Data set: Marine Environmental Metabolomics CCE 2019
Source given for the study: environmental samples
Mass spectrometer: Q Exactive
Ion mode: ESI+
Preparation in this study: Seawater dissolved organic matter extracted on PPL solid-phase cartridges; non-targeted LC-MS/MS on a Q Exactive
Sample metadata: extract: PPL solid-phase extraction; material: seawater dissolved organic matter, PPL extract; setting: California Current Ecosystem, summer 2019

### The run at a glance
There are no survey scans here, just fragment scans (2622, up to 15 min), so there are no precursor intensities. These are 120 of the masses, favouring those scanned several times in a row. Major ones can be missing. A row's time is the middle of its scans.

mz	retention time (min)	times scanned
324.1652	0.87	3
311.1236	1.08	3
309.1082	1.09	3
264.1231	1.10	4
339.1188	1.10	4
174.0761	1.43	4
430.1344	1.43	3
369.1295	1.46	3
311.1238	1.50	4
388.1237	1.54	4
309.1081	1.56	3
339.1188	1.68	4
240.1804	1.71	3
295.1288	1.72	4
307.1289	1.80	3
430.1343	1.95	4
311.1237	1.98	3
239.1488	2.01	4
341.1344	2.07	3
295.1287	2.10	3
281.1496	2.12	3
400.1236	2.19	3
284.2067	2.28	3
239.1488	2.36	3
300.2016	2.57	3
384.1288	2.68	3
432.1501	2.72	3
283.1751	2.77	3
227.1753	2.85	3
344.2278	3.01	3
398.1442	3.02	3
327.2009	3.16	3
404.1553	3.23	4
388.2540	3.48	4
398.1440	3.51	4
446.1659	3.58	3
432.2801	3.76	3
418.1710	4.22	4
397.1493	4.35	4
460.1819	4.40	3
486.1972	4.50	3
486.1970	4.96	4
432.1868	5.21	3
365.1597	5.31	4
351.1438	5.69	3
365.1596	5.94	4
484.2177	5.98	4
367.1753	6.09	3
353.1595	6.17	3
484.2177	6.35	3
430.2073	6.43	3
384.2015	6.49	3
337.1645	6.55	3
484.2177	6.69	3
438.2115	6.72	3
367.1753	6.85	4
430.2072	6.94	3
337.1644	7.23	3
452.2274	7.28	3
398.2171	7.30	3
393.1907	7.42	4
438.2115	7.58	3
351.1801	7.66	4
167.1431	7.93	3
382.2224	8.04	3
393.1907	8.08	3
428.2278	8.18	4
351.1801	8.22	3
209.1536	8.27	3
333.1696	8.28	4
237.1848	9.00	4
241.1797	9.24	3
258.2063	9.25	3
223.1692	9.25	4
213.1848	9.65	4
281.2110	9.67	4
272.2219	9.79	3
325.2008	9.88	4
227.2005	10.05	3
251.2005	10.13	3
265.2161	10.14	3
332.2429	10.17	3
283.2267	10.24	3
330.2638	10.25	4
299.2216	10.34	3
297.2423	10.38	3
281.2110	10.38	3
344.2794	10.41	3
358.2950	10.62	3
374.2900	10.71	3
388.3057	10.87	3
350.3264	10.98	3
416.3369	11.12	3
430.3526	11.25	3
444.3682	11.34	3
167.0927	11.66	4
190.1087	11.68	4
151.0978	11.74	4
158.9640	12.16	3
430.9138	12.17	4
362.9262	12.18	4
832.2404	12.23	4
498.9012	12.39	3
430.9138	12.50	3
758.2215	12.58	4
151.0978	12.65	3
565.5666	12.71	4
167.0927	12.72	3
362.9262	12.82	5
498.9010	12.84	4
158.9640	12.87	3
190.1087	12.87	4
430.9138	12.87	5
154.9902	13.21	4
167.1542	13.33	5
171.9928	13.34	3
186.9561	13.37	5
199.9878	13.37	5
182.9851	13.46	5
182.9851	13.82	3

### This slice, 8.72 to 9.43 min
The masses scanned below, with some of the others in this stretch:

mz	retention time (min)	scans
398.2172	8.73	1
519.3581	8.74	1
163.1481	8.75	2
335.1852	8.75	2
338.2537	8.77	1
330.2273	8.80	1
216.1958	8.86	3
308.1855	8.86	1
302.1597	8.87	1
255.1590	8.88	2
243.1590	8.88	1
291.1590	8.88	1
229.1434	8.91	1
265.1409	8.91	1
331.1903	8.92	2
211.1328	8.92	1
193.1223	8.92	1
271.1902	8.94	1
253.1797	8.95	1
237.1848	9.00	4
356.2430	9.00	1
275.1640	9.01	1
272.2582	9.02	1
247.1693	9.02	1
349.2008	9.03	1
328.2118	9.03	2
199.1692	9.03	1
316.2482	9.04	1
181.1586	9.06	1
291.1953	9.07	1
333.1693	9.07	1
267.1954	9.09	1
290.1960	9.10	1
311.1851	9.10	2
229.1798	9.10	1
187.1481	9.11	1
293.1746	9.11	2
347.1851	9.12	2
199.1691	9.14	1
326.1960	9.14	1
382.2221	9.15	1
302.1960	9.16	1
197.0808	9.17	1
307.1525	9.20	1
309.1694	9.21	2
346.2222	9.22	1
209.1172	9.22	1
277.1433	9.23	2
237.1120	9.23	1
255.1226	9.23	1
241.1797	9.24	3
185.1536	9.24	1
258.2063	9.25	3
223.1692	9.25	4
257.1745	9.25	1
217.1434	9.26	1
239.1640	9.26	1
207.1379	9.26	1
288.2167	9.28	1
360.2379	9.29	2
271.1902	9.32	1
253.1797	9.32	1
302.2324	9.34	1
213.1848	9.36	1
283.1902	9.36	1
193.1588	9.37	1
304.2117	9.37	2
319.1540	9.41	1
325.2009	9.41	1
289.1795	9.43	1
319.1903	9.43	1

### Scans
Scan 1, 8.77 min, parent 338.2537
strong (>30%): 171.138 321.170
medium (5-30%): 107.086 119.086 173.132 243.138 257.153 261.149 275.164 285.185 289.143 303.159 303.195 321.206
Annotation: Likely formula C16H32O6 ([M+NH4]+, ion C16H36NO6+).
Assigned peaks:
- 173.132 = C13H17+
- 171.138 = C10H19O2+
- 119.086 = C9H11+
- 107.086 = C8H11+
Candidates for C16H32O6 [M+NH4]+, with the chance of each:
- 0.26 2-[2-[2-(2-hydroxyethoxy)ethoxy]ethoxy]ethyl octanoate, CCCCCCCC(=O)OCCOCCOCCOCCO
- 0.74 other

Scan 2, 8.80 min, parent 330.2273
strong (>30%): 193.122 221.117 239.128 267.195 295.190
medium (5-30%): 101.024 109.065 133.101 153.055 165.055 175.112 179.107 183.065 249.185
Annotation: Likely formula C17H28O5 ([M+NH4]+, ion C17H32NO5+).

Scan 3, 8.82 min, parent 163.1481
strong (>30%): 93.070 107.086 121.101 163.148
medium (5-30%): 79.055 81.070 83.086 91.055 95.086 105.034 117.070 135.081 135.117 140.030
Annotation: Ion formula C12H19+; adduct and structure open.
Assigned peaks:
- 163.148 = C12H19+ precursor
- 135.117 = C10H15+ loss of C2H4
- 121.101 = C9H13+ loss of C3H6
- 107.086 = C8H11+ loss of C4H8
- 95.086 = C7H11+ loss of C5H8
- 93.070 = C7H9+ loss of C5H10
- 91.055 = C7H7+ loss of C5H12
- 83.086 = C6H11+ loss of C6H8
- 81.070 = C6H9+ loss of C6H10
- 79.055 = C6H7+ loss of C6H12

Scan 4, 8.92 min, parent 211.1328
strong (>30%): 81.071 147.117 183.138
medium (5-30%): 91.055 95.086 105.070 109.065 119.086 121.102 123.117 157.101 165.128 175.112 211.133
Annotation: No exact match. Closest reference: FA 12:2;O2 ([M+H]+ 229.1434), shifted by -18.0106 (-H2O). Ion formula C12H19O3+. The scaffold is a hypothesis.
Assigned peaks:
- 211.133 = C12H19O3+ precursor
- 183.138 = C11H19O2+ loss of CO
- 175.112 = C12H15O+ loss of 2 H2O
- 165.128 = C11H17O+ loss of CH2O2
- 157.101 = C12H13+ loss of 3 H2O
- 147.117 = C11H15+ loss of CH2O2 + H2O
- 123.117 = C9H15+ loss of C3H4O3
- 121.102 = C9H13+ loss of C3H6O3
- 119.086 = C9H11+ loss of C3H8O3
- 109.065 = C7H9O+
- 105.070 = C8H9+
- 95.086 = C7H11+
- 91.055 = C7H7+
- 81.071 = C6H9+

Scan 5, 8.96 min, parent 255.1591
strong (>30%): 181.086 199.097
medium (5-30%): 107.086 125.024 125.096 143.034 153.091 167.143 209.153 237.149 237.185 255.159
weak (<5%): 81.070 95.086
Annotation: Likely formula C14H22O4 ([M+H]+, ion C14H23O4+).
Assigned peaks:
- 255.159 = C14H23O4+ precursor
- 237.149 = C14H21O3+ loss of H2O
- 199.097 = C10H15O4+ loss of C4H8
- 181.086 = C10H13O3+ loss of C4H10O
- 167.143 = C11H19O+ loss of C3H4O3
- 153.091 = C9H13O2+
- 143.034 = C6H7O4+
- 125.096 = C8H13O+
- 125.024 = C6H5O3+
- 107.086 = C8H11+
- 95.086 = C7H11+
- 81.070 = C6H9+

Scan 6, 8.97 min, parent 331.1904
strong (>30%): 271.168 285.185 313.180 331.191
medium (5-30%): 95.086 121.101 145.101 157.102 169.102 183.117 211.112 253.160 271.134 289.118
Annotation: Ion formula C20H27O4+; adduct and structure open.
Assigned peaks:
- 331.191 = C20H27O4+ precursor
- 313.180 = C20H25O3+ loss of H2O
- 285.185 = C19H25O2+ loss of CH2O2
- 271.134 = C17H19O3+ loss of C3H8O
- 253.160 = C18H21O+ loss of C2H6O3
- 211.112 = C15H15O+
- 183.117 = C14H15+
- 169.102 = C13H13+
- 157.102 = C12H13+
- 145.101 = C11H13+
- 121.101 = C9H13+
- 95.086 = C7H11+

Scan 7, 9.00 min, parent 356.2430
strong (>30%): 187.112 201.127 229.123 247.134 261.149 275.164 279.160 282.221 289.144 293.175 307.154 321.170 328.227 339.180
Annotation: Ion formula probably C19H34NO5+.

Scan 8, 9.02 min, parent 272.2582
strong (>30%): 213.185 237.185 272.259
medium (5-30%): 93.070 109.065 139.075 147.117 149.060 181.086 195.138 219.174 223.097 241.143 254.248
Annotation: Ion formula probably C16H34NO2+.
Assigned peaks:
- 272.259 = C16H34NO2+ precursor
- 254.248 = C16H32NO+ loss of H2O
- 213.185 = C13H25O2+ loss of C3H9N
- 147.117 = C11H15+
- 109.065 = C7H9O+
- 93.070 = C7H9+
Candidates for C16H34NO2 [M]+, with the chance of each:
- 0.08 Undecanoylcholine, CCCCCCCCCCC(=O)OCC[N+](C)(C)C
- 0.92 other

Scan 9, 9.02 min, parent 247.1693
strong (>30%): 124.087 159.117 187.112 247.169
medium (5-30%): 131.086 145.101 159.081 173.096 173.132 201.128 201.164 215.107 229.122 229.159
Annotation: Ion formula C16H23O2+; adduct and structure open.
Assigned peaks:
- 247.169 = C16H23O2+ precursor
- 229.159 = C16H21O+ loss of H2O
- 201.164 = C15H21+ loss of CH2O2
- 201.128 = C14H17O+ loss of C2H6O
- 187.112 = C13H15O+ loss of C3H8O
- 173.132 = C13H17+ loss of C3H6O2
- 173.096 = C12H13O+ loss of C4H10O
- 159.117 = C12H15+ loss of C4H8O2
- 159.081 = C11H11O+ loss of C5H12O
- 145.101 = C11H13+
- 131.086 = C10H11+

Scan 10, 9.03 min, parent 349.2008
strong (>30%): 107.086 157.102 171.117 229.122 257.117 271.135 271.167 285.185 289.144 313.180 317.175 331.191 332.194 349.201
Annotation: Likely formula C20H28O5 ([M+H]+, ion C20H29O5+).
Assigned peaks:
- 349.201 = C20H29O5+ precursor
- 317.175 = C19H25O4+ loss of CH4O
- 313.180 = C20H25O3+ loss of 2 H2O
- 289.144 = C17H21O4+ loss of C3H8O
- 229.122 = C15H17O2+
- 171.117 = C13H15+
- 157.102 = C12H13+
- 107.086 = C8H11+

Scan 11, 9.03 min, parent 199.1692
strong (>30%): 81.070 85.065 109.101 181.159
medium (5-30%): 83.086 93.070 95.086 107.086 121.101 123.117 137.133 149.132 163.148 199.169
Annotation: Ion formula C12H23O2+; adduct and structure open.
Assigned peaks:
- 199.169 = C12H23O2+ precursor
- 181.159 = C12H21O+ loss of H2O
- 163.148 = C12H19+ loss of 2 H2O
- 149.132 = C11H17+
- 137.133 = C10H17+ loss of C2H6O2
- 123.117 = C9H15+ loss of C3H8O2
- 121.101 = C9H13+
- 109.101 = C8H13+ loss of C4H10O2
- 107.086 = C8H11+
- 95.086 = C7H11+
- 93.070 = C7H9+
- 85.065 = C5H9O+
- 83.086 = C6H11+
- 81.070 = C6H9+

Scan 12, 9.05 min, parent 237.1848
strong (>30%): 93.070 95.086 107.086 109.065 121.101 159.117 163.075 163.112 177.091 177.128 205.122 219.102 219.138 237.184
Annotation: Ion formula C15H25O2+; adduct and structure open.
Assigned peaks:
- 237.184 = C15H25O2+ precursor
- 177.128 = C12H17O+ loss of C3H8O
- 163.112 = C11H15O+ loss of C4H10O
- 159.117 = C12H15+
- 121.101 = C9H13+
- 109.065 = C7H9O+
- 107.086 = C8H11+
- 95.086 = C7H11+
- 93.070 = C7H9+

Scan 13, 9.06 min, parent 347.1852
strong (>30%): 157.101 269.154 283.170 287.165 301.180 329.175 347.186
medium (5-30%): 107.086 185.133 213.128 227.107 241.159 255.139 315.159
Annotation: Ion formula C20H27O5+; adduct and structure open.
Assigned peaks:
- 347.186 = C20H27O5+ precursor
- 329.175 = C20H25O4+ loss of H2O
- 315.159 = C19H23O4+ loss of CH4O
- 301.180 = C19H25O3+ loss of CH2O2
- 287.165 = C18H23O3+ loss of C2H4O2
- 283.170 = C19H23O2+ loss of CH2O2 + H2O
- 269.154 = C18H21O2+ loss of C2H6O3
- 255.139 = C17H19O2+ loss of C3H8O3
- 241.159 = C17H21O+
- 227.107 = C15H15O2+
- 213.128 = C15H17O+
- 185.133 = C14H17+
- 157.101 = C12H13+
- 107.086 = C8H11+

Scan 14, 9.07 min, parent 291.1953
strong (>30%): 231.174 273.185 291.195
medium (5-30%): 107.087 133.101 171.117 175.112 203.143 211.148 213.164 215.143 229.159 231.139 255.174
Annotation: Likely formula C18H26O3 ([M+H]+, ion C18H27O3+).

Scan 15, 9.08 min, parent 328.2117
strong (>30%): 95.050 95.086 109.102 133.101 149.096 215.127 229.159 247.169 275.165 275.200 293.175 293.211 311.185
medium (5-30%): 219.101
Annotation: Ion formula probably C17H30NO5+.
Assigned peaks:
- 293.175 = C17H25O4+ loss of H2O + NH3
- 275.165 = C17H23O3+ loss of 2 H2O + NH3
- 247.169 = C16H23O2+
- 229.159 = C16H21O+
- 149.096 = C10H13O+
- 133.101 = C10H13+
- 109.102 = C8H13+
- 95.086 = C7H11+
- 95.050 = C6H7O+
Candidates for C17H26O5 [M+NH4]+, with the chance of each:
- 0.10 CC(=CC(=O)O)C=C(C)CCCCCCC1OC(=O)C1CO
- 0.90 other

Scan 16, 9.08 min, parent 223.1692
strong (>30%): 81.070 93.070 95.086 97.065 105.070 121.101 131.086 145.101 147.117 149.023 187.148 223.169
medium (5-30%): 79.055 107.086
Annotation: Ion formula C14H23O2+; adduct and structure open.
Assigned peaks:
- 223.169 = C14H23O2+ precursor
- 187.148 = C14H19+ loss of 2 H2O
- 147.117 = C11H15+ loss of C3H8O2
- 145.101 = C11H13+
- 121.101 = C9H13+
- 107.086 = C8H11+
- 105.070 = C8H9+
- 97.065 = C6H9O+
- 95.086 = C7H11+
- 93.070 = C7H9+
- 81.070 = C6H9+
- 79.055 = C6H7+

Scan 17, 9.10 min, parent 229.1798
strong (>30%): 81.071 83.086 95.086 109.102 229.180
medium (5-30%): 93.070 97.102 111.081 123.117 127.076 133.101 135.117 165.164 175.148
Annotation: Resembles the [M+H-H2O]+ spectrum of Brassylic acid (O=C(O)CCCCCCCCCCCC(=O)O, m/z 227.1642); the precursor differs by +H2. That gives C13H25O3+. Reads as two more hydrogens (a reduced form). The scaffold is a hypothesis.
Assigned peaks:
- 229.180 = C13H25O3+ precursor
- 175.148 = C13H19+ loss of 3 H2O
- 165.164 = C12H21+ loss of CH2O2 + H2O
- 135.117 = C10H15+
- 133.101 = C10H13+
- 123.117 = C9H15+
- 111.081 = C7H11O+
- 109.102 = C8H13+
- 97.102 = C7H13+
- 95.086 = C7H11+
- 93.070 = C7H9+
- 83.086 = C6H11+
- 81.071 = C6H9+

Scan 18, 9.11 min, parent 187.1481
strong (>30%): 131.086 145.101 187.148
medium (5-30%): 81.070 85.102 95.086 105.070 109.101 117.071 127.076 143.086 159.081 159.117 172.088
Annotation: Ion formula C14H19+; adduct and structure open.
Assigned peaks:
- 187.148 = C14H19+ precursor
- 159.117 = C12H15+ loss of C2H4
- 145.101 = C11H13+ loss of C3H6
- 143.086 = C11H11+ loss of C3H8
- 131.086 = C10H11+ loss of C4H8
- 117.071 = C9H9+ loss of C5H10
- 109.101 = C8H13+ loss of C6H6
- 105.070 = C8H9+ loss of C6H10
- 95.086 = C7H11+ loss of C7H8
- 85.102 = C6H13+
- 81.070 = C6H9+

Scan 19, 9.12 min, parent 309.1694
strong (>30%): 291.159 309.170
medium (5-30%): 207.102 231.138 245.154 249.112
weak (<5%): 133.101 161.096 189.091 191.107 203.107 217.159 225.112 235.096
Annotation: Likely formula C17H24O5 ([M+H]+, ion C17H25O5+).

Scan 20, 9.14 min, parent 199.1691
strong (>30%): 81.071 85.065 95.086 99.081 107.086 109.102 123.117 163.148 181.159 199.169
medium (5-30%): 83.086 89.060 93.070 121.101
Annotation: Ion formula C12H23O2+; adduct and structure open.
Assigned peaks:
- 199.169 = C12H23O2+ precursor
- 181.159 = C12H21O+ loss of H2O
- 163.148 = C12H19+ loss of 2 H2O
- 123.117 = C9H15+ loss of C3H8O2
- 121.101 = C9H13+
- 109.102 = C8H13+ loss of C4H10O2
- 107.086 = C8H11+
- 99.081 = C6H11O+
- 95.086 = C7H11+
- 93.070 = C7H9+
- 85.065 = C5H9O+
- 83.086 = C6H11+
- 81.071 = C6H9+

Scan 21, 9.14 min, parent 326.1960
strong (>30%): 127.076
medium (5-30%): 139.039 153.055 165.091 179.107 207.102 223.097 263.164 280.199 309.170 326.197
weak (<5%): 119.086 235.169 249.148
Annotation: Comes out with scan 19, and together they fit one molecule, C17H24O5, as [M+H]+ there and [M+NH4]+ here. The ion is then C17H28NO5+.
Assigned peaks:
- 326.197 = C17H28NO5+ precursor
- 263.164 = C16H23O3+ loss of CH5NO2
- 235.169 = C15H23O2+ loss of C2H5NO3
- 223.097 = C12H15O4+
- 207.102 = C12H15O3+
- 179.107 = C11H15O2+
- 165.091 = C10H13O2+
- 153.055 = C8H9O3+
- 139.039 = C7H7O3+
- 127.076 = C7H11O2+
- 119.086 = C9H11+

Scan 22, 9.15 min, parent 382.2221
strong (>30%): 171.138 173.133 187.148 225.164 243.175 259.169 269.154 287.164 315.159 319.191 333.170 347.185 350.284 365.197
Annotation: Likely formula C20H28O6 ([M+NH4]+, ion C20H32NO6+).
Assigned peaks:
- 365.197 = C20H29O6+ loss of NH3
- 333.170 = C19H25O5+
- 319.191 = C19H27O4+ loss of CH5NO2
- 315.159 = C19H23O4+
- 269.154 = C18H21O2+
- 243.175 = C17H23O+
- 225.164 = C17H21+
- 187.148 = C14H19+
- 173.133 = C13H17+
- 171.138 = C10H19O2+

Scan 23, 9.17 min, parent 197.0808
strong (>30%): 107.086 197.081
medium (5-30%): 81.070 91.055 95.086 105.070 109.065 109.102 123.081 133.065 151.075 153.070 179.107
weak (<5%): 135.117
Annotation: Ion formula C10H13O4+; adduct and structure open.
Assigned peaks:
- 197.081 = C10H13O4+ precursor
- 151.075 = C9H11O2+ loss of CH2O2
- 133.065 = C9H9O+ loss of CH2O2 + H2O
- 123.081 = C8H11O+ loss of C2H2O3
- 109.102 = C8H13+ loss of C2O4
- 109.065 = C7H9O+ loss of C3H4O3
- 107.086 = C8H11+ loss of C2H2O4
- 105.070 = C8H9+ loss of C2H4O4
- 95.086 = C7H11+
- 91.055 = C7H7+
- 81.070 = C6H9+

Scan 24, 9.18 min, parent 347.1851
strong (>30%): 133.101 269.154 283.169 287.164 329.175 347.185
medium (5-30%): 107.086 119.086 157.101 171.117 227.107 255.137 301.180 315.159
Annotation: Ion formula C20H27O5+; adduct and structure open.
Assigned peaks:
- 347.185 = C20H27O5+ precursor
- 329.175 = C20H25O4+ loss of H2O
- 287.164 = C18H23O3+ loss of C2H4O2
- 269.154 = C18H21O2+ loss of C2H6O3
- 227.107 = C15H15O2+
- 171.117 = C13H15+
- 157.101 = C12H13+
- 133.101 = C10H13+
- 119.086 = C9H11+
- 107.086 = C8H11+

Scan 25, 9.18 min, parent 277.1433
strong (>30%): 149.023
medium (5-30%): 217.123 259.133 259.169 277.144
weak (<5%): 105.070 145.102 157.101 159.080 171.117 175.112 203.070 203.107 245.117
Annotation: Ion formula C16H21O4+; adduct and structure open.
Assigned peaks:
- 277.144 = C16H21O4+ precursor
- 259.133 = C16H19O3+ loss of H2O
- 217.123 = C14H17O2+ loss of C2H4O2
- 203.107 = C13H15O2+ loss of C3H6O2
- 171.117 = C13H15+
- 159.080 = C11H11O+
- 149.023 = C8H5O3+

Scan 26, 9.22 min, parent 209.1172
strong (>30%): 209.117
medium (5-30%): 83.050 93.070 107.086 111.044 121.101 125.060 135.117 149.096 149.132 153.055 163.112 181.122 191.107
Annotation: Ion formula C12H17O3+; adduct and structure open.
Assigned peaks:
- 209.117 = C12H17O3+ precursor
- 191.107 = C12H15O2+ loss of H2O
- 181.122 = C11H17O2+ loss of CO
- 163.112 = C11H15O+ loss of CH2O2
- 153.055 = C8H9O3+ loss of C4H8
- 149.096 = C10H13O+ loss of C2H4O2
- 135.117 = C10H15+ loss of C2H2O3
- 125.060 = C7H9O2+ loss of C5H8O
- 121.101 = C9H13+ loss of C3H4O3
- 111.044 = C6H7O2+ loss of C6H10O
- 107.086 = C8H11+
- 93.070 = C7H9+
- 83.050 = C5H7O+

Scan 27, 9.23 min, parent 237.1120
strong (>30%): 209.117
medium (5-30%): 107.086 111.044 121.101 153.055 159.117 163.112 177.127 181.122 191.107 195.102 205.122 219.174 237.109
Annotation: Ion formula C13H17O4+; adduct and structure open.
Assigned peaks:
- 209.117 = C12H17O3+ loss of CO
- 195.102 = C11H15O3+ loss of C2H2O
- 191.107 = C12H15O2+ loss of CH2O2
- 181.122 = C11H17O2+ loss of C2O2
- 163.112 = C11H15O+ loss of C2H2O3
- 159.117 = C12H15+ loss of CH2O4
- 153.055 = C8H9O3+ loss of C5H8O
- 121.101 = C9H13+
- 111.044 = C6H7O2+
- 107.086 = C8H11+
Candidates for C13H16O4 [M+H]+, with the chance of each:
- 0.06 CC1(C)CC(=O)C2=C(C1)OC1OC(=O)CC21C
- 0.06 CC1(C)CC(=O)C2=C(C1)OC1(CCC(=O)O1)C2
- 0.88 other

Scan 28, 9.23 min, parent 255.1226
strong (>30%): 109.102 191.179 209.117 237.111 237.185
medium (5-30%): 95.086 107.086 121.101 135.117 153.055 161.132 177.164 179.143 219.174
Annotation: Likely formula C13H18O5 ([M+H]+, ion C13H19O5+).
Assigned peaks:
- 209.117 = C12H17O3+ loss of CH2O2
- 153.055 = C8H9O3+
- 135.117 = C10H15+
- 121.101 = C9H13+
- 109.102 = C8H13+
- 107.086 = C8H11+
- 95.086 = C7H11+

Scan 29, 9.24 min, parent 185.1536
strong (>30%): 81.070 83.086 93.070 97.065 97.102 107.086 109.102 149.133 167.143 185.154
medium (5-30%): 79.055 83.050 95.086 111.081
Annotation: Likely formula C11H20O2 ([M+H]+, ion C11H21O2+).
Assigned peaks:
- 185.154 = C11H21O2+ precursor
- 167.143 = C11H19O+ loss of H2O
- 149.133 = C11H17+ loss of 2 H2O
- 111.081 = C7H11O+ loss of C4H10O
- 109.102 = C8H13+ loss of C3H8O2
- 107.086 = C8H11+
- 97.102 = C7H13+ loss of C4H8O2
- 97.065 = C6H9O+ loss of C5H12O
- 95.086 = C7H11+ loss of C4H10O2
- 93.070 = C7H9+
- 83.086 = C6H11+
- 83.050 = C5H7O+
- 81.070 = C6H9+
- 79.055 = C6H7+

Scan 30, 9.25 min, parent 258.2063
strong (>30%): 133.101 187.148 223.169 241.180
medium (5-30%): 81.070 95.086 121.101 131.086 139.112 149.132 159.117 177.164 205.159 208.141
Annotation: Likely formula C14H24O3 ([M+NH4]+, ion C14H28NO3+).
Assigned peaks:
- 223.169 = C14H23O2+ loss of H2O + NH3
- 205.159 = C14H21O+ loss of 2 H2O + NH3
- 187.148 = C14H19+
- 177.164 = C13H21+
- 159.117 = C12H15+
- 149.132 = C11H17+
- 139.112 = C9H15O+
- 133.101 = C10H13+
- 131.086 = C10H11+
- 121.101 = C9H13+
- 95.086 = C7H11+
- 81.070 = C6H9+

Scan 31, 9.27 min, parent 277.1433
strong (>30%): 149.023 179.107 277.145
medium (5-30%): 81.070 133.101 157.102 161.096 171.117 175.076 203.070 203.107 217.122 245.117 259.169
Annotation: Ion formula C16H21O4+; adduct and structure open.
Assigned peaks:
- 277.145 = C16H21O4+ precursor
- 217.122 = C14H17O2+ loss of C2H4O2
- 203.107 = C13H15O2+ loss of C3H6O2
- 179.107 = C11H15O2+ loss of C5H6O2
- 175.076 = C11H11O2+
- 171.117 = C13H15+
- 161.096 = C11H13O+
- 157.102 = C12H13+
- 149.023 = C8H5O3+
- 133.101 = C10H13+
- 81.070 = C6H9+

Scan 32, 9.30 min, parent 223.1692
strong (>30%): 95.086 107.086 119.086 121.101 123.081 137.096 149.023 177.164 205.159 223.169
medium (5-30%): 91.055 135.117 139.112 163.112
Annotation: Comes out with scan 30, and the two masses fit one molecule, C14H24O3, as [M+NH4]+ there and [M+H-H2O]+ here. That would make the ion C14H23O2+.
Assigned peaks:
- 223.169 = C14H23O2+ precursor
- 205.159 = C14H21O+ loss of H2O
- 177.164 = C13H21+ loss of CH2O2
- 163.112 = C11H15O+ loss of C3H8O
- 139.112 = C9H15O+ loss of C5H8O
- 137.096 = C9H13O+ loss of C5H10O
- 135.117 = C10H15+ loss of C4H8O2
- 123.081 = C8H11O+
- 121.101 = C9H13+
- 119.086 = C9H11+
- 107.086 = C8H11+
- 95.086 = C7H11+
- 91.055 = C7H7+

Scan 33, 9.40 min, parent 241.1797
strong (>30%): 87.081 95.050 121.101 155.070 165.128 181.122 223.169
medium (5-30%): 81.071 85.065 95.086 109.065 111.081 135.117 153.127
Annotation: Comes out with scan 30, and together they fit one molecule, C14H24O3, as [M+NH4]+ there and [M+H]+ here. That would make the ion C14H25O3+.
Assigned peaks:
- 223.169 = C14H23O2+ loss of H2O
- 181.122 = C11H17O2+ loss of C3H8O
- 165.128 = C11H17O+ loss of C3H8O2
- 155.070 = C8H11O3+ loss of C6H14
- 153.127 = C10H17O+ loss of C4H8O2
- 135.117 = C10H15+
- 121.101 = C9H13+
- 111.081 = C7H11O+
- 109.065 = C7H9O+
- 95.086 = C7H11+
- 95.050 = C6H7O+
- 87.081 = C5H11O+
- 85.065 = C5H9O+
- 81.071 = C6H9+

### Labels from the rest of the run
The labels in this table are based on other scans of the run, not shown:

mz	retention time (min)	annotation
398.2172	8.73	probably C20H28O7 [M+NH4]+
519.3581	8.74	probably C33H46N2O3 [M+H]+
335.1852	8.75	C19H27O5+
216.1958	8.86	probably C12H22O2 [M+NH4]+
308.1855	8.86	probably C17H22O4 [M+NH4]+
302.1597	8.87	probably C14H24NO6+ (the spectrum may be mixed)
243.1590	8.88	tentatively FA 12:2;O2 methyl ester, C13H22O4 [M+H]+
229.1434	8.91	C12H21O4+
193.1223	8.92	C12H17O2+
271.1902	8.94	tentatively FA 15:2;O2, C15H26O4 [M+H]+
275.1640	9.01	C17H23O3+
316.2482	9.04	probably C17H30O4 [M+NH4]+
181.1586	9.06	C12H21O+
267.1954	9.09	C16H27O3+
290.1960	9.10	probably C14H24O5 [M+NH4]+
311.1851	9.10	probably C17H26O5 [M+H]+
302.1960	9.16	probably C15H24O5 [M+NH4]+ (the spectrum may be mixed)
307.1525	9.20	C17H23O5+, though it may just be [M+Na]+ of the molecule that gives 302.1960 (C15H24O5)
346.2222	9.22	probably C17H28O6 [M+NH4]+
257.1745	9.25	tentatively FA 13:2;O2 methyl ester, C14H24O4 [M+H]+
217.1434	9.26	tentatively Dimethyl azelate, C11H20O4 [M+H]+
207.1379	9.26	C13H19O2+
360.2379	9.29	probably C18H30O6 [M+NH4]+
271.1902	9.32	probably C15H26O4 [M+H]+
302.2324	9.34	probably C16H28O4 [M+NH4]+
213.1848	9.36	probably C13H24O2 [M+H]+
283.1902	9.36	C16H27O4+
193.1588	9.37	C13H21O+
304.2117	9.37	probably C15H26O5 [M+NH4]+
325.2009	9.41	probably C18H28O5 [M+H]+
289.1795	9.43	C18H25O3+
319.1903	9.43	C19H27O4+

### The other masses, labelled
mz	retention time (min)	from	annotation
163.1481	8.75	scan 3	C12H19+
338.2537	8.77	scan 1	probably C16H32O6 [M+NH4]+
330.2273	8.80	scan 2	probably C17H28O5 [M+NH4]+
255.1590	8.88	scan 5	probably C14H22O4 [M+H]+
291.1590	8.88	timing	probably [M+H]+ of the molecule that gives 308.1855 (C17H22O4)
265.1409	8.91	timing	probably [M+Na]+ of the molecule that gives 243.1590 (tentatively FA 12:2;O2 methyl ester)
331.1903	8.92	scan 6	C20H27O4+
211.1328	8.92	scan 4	C12H19O3+
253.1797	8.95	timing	probably [M+H-H2O]+ of the molecule that gives 271.1902 (tentatively FA 15:2;O2)
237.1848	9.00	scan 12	C15H25O2+
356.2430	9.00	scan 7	tentatively C19H34NO5+
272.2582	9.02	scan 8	tentatively C16H34NO2+
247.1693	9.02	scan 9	C16H23O2+
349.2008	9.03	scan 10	probably C20H28O5 [M+H]+
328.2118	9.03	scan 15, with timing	probably [M+NH4]+ of the molecule that gives 311.1851 (C17H26O5)
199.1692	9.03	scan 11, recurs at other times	C12H23O2+ (perhaps background, or a peak's tail)
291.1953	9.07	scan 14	probably C18H26O3 [M+H]+
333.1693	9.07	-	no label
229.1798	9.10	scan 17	C13H25O3+
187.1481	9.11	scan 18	C14H19+
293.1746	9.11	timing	probably [M+H-H2O]+ of the molecule that gives 311.1851 (C17H26O5)
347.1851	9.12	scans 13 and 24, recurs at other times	C20H27O5+ (perhaps background, or a peak's tail)
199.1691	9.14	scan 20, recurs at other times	C12H23O2+ (perhaps background, or a peak's tail)
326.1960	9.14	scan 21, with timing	probably [M+NH4]+ of the molecule that gives 309.1694 (C17H24O5)
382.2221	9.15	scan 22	probably C20H28O6 [M+NH4]+
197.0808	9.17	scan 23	C10H13O4+
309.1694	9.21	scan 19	probably C17H24O5 [M+H]+
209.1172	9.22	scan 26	C12H17O3+
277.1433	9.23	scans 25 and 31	C16H21O4+
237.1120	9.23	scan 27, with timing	probably [M+H-H2O]+ of the molecule that gives 255.1226 (C13H18O5)
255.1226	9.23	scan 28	probably C13H18O5 [M+H]+
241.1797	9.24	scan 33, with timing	probably [M+H]+ of the molecule that gives 258.2063 (C14H24O3)
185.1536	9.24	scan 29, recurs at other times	probably C11H20O2 [M+H]+ (perhaps background, or a peak's tail)
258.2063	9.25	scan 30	probably C14H24O3 [M+NH4]+
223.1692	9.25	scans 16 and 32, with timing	probably [M+H-H2O]+ of the molecule that gives 258.2063 (C14H24O3)
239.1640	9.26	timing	probably [M+H-H2O]+ of the molecule that gives 257.1745 (tentatively FA 13:2;O2 methyl ester)
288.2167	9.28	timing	probably [M+NH4]+ of the molecule that gives 271.1902 (C15H26O4)
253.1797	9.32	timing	probably [M+H-H2O]+ of the molecule that gives 271.1902 (C15H26O4)
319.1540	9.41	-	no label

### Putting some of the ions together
- At 8.86 min, 2 masses probably come from one molecule, C17H22O4: 308.1855 [M+NH4]+ and 291.1590 [M+H]+.
- At 8.88 min, 2 masses probably come from one molecule, tentatively FA 12:2;O2 methyl ester (C13H22O4): 243.1590 [M+H]+ and 265.1409 [M+Na]+.
- At 8.94 min, 2 masses probably come from one molecule, tentatively FA 15:2;O2 (C15H26O4): 271.1902 [M+H]+ and 253.1797 [M+H-H2O]+.
- At 9.10 min, 3 masses probably come from one molecule, C17H26O5: 311.1851 [M+H]+, 328.2118 [M+NH4]+ and 293.1746 [M+H-H2O]+.
- At 9.21 min, 2 masses probably come from one molecule, C17H24O5: 309.1694 [M+H]+ and 326.1960 [M+NH4]+.
- At 9.23 min, 2 masses probably come from one molecule, C13H18O5: 255.1226 [M+H]+ and 237.1120 [M+H-H2O]+.
- At 9.25 min, 3 masses probably come from one molecule, C14H24O3: 258.2063 [M+NH4]+, 241.1797 [M+H]+ and 223.1692 [M+H-H2O]+.
- At 9.25 min, 2 masses probably come from one molecule, tentatively FA 13:2;O2 methyl ester (C14H24O4): 257.1745 [M+H]+ and 239.1640 [M+H-H2O]+.
- At 9.32 min, 3 masses probably come from one molecule, C15H26O4: 271.1902 [M+H]+, 288.2167 [M+NH4]+ and 253.1797 [M+H-H2O]+.